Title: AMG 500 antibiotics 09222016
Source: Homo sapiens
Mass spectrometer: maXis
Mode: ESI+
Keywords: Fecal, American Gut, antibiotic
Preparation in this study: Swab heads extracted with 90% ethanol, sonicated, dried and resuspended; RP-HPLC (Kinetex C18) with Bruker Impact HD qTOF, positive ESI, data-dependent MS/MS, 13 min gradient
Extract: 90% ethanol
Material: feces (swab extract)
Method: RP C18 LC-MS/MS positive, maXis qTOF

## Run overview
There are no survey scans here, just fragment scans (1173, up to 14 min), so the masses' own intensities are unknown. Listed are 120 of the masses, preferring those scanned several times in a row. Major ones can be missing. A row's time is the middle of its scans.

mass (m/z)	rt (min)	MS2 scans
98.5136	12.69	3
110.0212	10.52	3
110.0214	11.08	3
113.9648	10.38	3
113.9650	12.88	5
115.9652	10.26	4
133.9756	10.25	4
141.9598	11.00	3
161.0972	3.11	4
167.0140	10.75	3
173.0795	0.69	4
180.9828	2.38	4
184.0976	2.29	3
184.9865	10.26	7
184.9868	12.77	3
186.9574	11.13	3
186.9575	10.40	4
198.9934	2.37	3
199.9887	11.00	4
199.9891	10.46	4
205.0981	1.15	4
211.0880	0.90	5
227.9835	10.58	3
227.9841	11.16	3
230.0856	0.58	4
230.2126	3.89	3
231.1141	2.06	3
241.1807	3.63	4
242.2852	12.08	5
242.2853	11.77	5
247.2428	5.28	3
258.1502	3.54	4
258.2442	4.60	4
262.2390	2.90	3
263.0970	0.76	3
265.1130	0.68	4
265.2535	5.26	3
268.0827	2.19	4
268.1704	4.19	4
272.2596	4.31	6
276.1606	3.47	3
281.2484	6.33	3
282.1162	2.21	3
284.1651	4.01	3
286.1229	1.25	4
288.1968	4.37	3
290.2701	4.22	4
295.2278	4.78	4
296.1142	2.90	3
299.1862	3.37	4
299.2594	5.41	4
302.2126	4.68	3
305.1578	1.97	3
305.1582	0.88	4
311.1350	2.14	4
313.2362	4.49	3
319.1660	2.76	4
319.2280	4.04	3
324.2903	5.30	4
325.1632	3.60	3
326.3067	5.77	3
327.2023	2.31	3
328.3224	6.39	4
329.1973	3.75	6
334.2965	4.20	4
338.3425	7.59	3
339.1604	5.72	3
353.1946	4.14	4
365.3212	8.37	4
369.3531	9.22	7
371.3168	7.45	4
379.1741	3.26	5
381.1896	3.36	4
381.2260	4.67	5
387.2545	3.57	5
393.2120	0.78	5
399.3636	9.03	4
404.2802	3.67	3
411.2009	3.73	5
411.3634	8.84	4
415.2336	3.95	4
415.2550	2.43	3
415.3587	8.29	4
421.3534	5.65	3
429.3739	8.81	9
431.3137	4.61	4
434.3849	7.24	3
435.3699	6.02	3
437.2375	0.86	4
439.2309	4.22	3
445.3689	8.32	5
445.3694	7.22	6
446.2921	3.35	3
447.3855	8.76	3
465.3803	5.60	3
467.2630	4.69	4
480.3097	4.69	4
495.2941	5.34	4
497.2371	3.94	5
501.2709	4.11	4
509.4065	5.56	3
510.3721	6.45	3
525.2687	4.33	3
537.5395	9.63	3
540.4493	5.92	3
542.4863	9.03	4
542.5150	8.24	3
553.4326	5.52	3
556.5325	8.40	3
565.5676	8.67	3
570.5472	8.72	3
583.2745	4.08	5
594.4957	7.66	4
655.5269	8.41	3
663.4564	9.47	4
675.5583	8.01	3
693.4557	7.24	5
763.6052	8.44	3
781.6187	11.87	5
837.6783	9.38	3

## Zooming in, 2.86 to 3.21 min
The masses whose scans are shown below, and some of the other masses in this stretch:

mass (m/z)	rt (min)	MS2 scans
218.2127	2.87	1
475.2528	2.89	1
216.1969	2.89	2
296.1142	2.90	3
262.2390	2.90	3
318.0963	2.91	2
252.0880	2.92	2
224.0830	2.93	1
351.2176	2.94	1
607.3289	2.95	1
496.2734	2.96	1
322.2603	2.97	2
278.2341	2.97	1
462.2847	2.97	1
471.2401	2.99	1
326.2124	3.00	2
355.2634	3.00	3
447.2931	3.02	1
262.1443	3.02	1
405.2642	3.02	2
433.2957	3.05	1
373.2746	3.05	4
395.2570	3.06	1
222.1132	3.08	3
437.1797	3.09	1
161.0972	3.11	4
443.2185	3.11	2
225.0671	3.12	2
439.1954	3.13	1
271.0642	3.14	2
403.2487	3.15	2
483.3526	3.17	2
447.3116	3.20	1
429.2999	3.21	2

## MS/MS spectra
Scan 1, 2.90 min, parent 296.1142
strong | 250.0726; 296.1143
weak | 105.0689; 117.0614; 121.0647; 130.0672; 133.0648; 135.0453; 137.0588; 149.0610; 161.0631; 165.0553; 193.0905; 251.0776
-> Mass differences fit C2H6O to 250.0726. Formula: undetermined. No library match.

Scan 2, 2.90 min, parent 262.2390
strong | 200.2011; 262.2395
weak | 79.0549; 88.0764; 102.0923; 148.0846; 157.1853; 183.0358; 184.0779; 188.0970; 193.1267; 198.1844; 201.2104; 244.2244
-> Composition C14H32NO3+; not identified further. This scan alone may not settle the call.

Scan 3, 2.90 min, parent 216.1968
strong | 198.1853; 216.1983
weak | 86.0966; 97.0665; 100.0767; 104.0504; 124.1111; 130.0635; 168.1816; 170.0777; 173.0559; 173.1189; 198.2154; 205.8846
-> Best ion formula, uncertain: C12H26NO2+.

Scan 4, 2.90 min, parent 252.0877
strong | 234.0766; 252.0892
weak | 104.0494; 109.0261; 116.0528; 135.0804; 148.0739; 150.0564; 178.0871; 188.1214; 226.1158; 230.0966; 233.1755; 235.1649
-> Best ion formula, uncertain: C12H14NO5+.

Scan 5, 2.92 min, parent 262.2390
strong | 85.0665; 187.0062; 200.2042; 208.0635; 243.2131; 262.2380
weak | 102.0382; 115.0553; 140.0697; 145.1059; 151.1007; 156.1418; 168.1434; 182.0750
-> Composition C14H32NO3+; not identified further. This scan alone may not settle the call.

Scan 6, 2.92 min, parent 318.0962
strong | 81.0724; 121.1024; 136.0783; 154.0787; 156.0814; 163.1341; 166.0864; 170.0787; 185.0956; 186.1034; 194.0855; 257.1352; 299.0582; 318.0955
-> Small ions: 163.1341 C8H19O3+, 156.0814 C11H10N+, 121.1024 C9H13+. Formula: undetermined. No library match.

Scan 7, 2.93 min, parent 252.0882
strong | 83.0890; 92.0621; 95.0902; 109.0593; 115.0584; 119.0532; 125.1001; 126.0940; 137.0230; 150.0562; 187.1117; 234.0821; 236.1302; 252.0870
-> Formula: undetermined. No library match.

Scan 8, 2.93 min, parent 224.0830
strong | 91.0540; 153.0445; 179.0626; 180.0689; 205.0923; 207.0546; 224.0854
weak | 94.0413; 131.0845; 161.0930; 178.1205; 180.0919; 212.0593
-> Mass differences fit CH3NO to 179.0626. Small ions: 161.0930 C6H13N2O3+. Formula: undetermined. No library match.

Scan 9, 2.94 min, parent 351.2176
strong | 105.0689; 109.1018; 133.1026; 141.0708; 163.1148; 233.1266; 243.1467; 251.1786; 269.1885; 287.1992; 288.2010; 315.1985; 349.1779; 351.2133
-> Mass differences fit 2 H2O to 315.1985. Small ions: 141.0708 C11H9+, 133.1026 C10H13+, 109.1018 C8H13+. Formula: undetermined. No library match.

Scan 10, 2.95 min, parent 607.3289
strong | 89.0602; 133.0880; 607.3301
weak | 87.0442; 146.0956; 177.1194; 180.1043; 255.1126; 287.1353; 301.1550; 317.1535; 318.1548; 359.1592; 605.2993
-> Small ions: 89.0602 C4H9O2+, 87.0442 C4H7O2+. Possible markers: 89.0602 (polyethylene glycol unit). Formula: undetermined. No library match.

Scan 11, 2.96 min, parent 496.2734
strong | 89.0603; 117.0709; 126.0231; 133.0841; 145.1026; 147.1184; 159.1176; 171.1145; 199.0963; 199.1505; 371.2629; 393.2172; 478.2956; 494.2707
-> Small ions: 171.1145 C8H15N2O2+, 159.1176 C12H15+, 147.1184 C11H15+, 145.1026 C11H13+, 117.0709 C9H9+, 89.0603 C4H9O2+. Possible markers: 89.0603 (polyethylene glycol unit). Formula: undetermined. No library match.

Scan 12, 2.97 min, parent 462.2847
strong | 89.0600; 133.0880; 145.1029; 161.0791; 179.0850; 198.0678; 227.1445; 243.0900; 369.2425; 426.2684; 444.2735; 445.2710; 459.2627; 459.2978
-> Small ions: 89.0600 C4H9O2+. Possible markers: 89.0600 (polyethylene glycol unit). Formula: undetermined. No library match.

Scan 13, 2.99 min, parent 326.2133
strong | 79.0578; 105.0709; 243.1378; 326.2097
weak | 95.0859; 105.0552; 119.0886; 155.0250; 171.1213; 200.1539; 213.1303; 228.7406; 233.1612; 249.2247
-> Small ions: 105.0709 C8H9+, 105.0552 C4H9O3+, 95.0859 C7H11+. Formula: undetermined. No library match.

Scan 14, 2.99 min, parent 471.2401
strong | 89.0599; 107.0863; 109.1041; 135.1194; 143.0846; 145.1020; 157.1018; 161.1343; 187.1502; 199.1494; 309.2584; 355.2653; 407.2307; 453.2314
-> Best ion formula, uncertain: C24H39O7S+. This scan alone may not settle the call.

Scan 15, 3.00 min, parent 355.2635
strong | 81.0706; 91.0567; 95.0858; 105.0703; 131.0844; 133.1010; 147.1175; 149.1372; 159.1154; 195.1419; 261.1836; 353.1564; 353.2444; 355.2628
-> Small ions: 147.1175 C11H15+, 105.0703 C8H9+, 95.0858 C7H11+, 81.0706 C6H9+. Formula: undetermined. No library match.

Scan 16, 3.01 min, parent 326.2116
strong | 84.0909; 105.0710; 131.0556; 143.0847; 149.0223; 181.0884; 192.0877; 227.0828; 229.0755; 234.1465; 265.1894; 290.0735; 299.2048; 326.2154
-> Small ions: 105.0710 C8H9+. Formula: undetermined. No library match.

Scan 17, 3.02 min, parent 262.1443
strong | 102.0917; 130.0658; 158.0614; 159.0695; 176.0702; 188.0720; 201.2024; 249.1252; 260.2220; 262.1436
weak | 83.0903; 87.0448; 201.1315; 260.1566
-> Tentative formulas, best first: C15H20NO3+, score 0.61. Assuming C15H20NO3+: fragment formulas: 188.0720 C11H10NO2+, 158.0614 C10H8NO+, 130.0658 C9H8N+, 102.0917 C5H12NO+, 87.0448 C4H7O2+. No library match.

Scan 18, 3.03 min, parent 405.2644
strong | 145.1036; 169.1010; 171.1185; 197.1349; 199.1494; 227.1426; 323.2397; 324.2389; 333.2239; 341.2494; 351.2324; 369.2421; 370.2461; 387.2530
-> Composition C24H37O5+; not identified further.

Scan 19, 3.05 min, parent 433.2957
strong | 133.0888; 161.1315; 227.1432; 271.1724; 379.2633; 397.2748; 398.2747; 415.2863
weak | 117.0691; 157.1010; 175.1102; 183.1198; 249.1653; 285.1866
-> Composition C26H41O5+; not identified further.

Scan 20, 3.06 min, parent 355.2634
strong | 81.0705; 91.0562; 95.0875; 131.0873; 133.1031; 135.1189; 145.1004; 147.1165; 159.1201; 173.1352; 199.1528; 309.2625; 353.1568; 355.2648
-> Best ion formula, uncertain: C24H35O2+.

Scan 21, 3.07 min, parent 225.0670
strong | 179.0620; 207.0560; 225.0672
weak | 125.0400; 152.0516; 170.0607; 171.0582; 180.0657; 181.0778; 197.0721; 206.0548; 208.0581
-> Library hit: phenazine-1-carboxylic acid; C13H8N2O2; [M+H]+; O=C(O)c1cccc2nc3ccccc3nc12. Belongs to Organoheterocyclic compounds / Diazanaphthalenes.
Peaks: 170.0607: C11H8NO+ (loss of C2HNO); 179.0620: C12H7N2+ (loss of CH2O2); 197.0721: C12H9N2O+ (loss of CO); 207.0560: C13H7N2O+ (loss of H2O); 225.0672: C13H9N2O2+ precursor

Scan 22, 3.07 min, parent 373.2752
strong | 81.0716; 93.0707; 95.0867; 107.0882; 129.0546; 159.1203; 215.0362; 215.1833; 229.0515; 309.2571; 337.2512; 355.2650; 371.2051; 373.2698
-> Composition C24H37O3+; not identified further.

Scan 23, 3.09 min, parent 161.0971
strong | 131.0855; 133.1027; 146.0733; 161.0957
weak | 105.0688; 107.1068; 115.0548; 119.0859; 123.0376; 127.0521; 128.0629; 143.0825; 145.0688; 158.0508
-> Mass differences fit CO to 133.1027, C2H2O to 119.0859, C2H6O to 115.0548. Small ions: 133.1027 C10H13+, 119.0859 C9H11+, 115.0548 C9H7+. Formula: undetermined. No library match.

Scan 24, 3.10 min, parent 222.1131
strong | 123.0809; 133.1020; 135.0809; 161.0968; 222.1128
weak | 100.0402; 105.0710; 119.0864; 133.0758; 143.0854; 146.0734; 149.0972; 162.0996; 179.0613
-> [M+H]+, C12H15NO3, Cc1cc(C)cc(OCC2CNC(=O)O2)c1, Metaxalone [level 2].
Peaks: 100.0402: C4H6NO2+; 105.0710: C8H9+; 119.0864: C9H11+; 123.0809: C8H11O+ (loss of C4H5NO2); 133.1020: C10H13+ (loss of C2H3NO3); 135.0809: C9H11O+ (loss of C3H5NO2); 149.0972: C10H13O+ (loss of C2H3NO2); 161.0968: C11H13O+ (loss of CH3NO2); 222.1128: C12H16NO3+ precursor

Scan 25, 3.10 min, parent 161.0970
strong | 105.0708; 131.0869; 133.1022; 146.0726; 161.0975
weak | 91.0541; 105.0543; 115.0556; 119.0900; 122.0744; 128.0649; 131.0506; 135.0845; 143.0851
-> Composition C11H13O+; not identified further. This scan alone may not settle the call. (p = 0.91).
Peaks: 91.0541: C7H7+ (loss of C4H6O); 105.0708: C8H9+ (loss of C3H4O); 115.0556: C9H7+ (loss of C2H6O); 122.0744: C8H10O+•; 131.0506: C9H7O+ (loss of C2H6); 131.0869: C10H11+ (loss of CH2O); 133.1022: C10H13+ (loss of CO); 161.0975: C11H13O+ precursor

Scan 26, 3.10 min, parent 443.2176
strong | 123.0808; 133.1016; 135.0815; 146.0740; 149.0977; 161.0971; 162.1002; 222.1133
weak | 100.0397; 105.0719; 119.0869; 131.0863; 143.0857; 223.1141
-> Comes out with scan 24, and together they fit one molecule, C12H15NO3, as [M+H]+ there and [2M+H]+ here. That would make the ion C24H31N2O6+.
Peaks: 100.0397: C4H6NO2+; 119.0869: C9H11+; 123.0808: C8H11O+; 131.0863: C10H11+; 133.1016: C10H13+; 135.0815: C9H11O+; 143.0857: C11H11+; 146.0740: C10H10O+•; 149.0977: C10H13O+; 161.0971: C11H13O+; 222.1133: C12H16NO3+

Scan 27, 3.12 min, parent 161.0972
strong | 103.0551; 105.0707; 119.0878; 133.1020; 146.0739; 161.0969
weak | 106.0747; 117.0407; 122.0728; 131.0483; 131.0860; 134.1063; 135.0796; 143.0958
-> Best ion formula, uncertain: C11H13O+. This scan alone may not settle the call. (p = 0.90).
Peaks: 103.0551: C8H7+ (loss of C3H6O); 105.0707: C8H9+ (loss of C3H4O); 122.0728: C8H10O+•; 131.0860: C10H11+ (loss of CH2O); 133.1020: C10H13+ (loss of CO); 146.0739: C10H10O+•; 161.0969: C11H13O+ precursor

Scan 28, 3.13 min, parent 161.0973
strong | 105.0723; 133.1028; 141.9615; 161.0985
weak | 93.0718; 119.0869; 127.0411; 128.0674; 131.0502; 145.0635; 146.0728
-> Best ion formula, uncertain: C11H13O+. This scan alone may not settle the call.

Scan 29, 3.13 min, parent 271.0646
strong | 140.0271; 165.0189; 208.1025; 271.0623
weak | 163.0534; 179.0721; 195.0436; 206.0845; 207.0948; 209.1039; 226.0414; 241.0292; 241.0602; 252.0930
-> Formula: undetermined. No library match.

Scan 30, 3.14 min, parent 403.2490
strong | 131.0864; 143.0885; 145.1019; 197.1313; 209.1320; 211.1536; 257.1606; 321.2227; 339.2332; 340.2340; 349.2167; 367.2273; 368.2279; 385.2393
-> Composition C24H35O5+; not identified further. This scan alone may not settle the call.

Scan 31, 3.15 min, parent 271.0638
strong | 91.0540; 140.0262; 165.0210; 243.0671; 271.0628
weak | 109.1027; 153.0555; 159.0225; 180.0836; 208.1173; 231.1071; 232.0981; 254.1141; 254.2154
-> Small ions: 153.0555 C8H9O3+. Formula: undetermined. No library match.

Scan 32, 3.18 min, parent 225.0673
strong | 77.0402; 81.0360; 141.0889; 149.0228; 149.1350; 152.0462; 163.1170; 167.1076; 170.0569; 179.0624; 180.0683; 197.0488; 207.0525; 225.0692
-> Mass differences fit CH2O2 to 179.0624. Formula: undetermined. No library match.

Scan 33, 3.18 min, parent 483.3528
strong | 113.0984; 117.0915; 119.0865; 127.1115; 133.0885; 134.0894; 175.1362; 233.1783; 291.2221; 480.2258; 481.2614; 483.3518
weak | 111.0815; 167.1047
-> [M+H]+ of C24H50O9; probably PPG (8), CC(O)COC(C)COC(C)COC(C)COC(C)COC(C)COC(C)COC(C)CO or a near isomer. Much of the strong signal is not assigned to this ion.

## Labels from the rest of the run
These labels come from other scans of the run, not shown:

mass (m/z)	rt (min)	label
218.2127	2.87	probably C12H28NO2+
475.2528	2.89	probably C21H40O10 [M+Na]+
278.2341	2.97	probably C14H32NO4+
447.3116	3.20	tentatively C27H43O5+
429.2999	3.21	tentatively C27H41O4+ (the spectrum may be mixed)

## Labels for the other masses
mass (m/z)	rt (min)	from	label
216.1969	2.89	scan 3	tentatively C12H26NO2+
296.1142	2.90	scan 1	unknown
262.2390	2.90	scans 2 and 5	probably C14H32NO3+
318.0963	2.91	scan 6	unknown
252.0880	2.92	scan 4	tentatively C12H14NO5+
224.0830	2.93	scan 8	unknown
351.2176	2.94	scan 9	unknown
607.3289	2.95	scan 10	unknown
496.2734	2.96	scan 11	unknown
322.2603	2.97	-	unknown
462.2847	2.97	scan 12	unknown
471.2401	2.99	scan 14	tentatively C24H39O7S+
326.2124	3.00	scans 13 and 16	unknown
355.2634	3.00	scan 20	tentatively C24H35O2+
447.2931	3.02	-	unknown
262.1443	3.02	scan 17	unknown
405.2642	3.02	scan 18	probably C24H37O5+
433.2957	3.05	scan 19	probably C26H41O5+
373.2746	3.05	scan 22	probably C24H37O3+
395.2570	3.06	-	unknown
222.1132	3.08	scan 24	putatively Metaxalone, C12H15NO3 [M+H]+
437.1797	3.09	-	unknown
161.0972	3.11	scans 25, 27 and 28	probably C11H13O+
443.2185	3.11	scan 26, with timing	probably [2M+H]+ of the molecule that gives 222.1132 (putatively Metaxalone)
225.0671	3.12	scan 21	putatively phenazine-1-carboxylic acid, C13H8N2O2 [M+H]+
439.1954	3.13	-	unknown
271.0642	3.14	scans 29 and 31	unknown
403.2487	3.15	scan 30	probably C24H35O5+
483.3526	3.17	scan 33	likely PPG (8) or an isomer, C24H50O9 [M+H]+ (the spectrum may be mixed), usually a lab contaminant

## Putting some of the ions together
- At 3.08 min, 2 masses probably come from one molecule, putatively Metaxalone (C12H15NO3): 222.1132 [M+H]+ and 443.2185 [2M+H]+.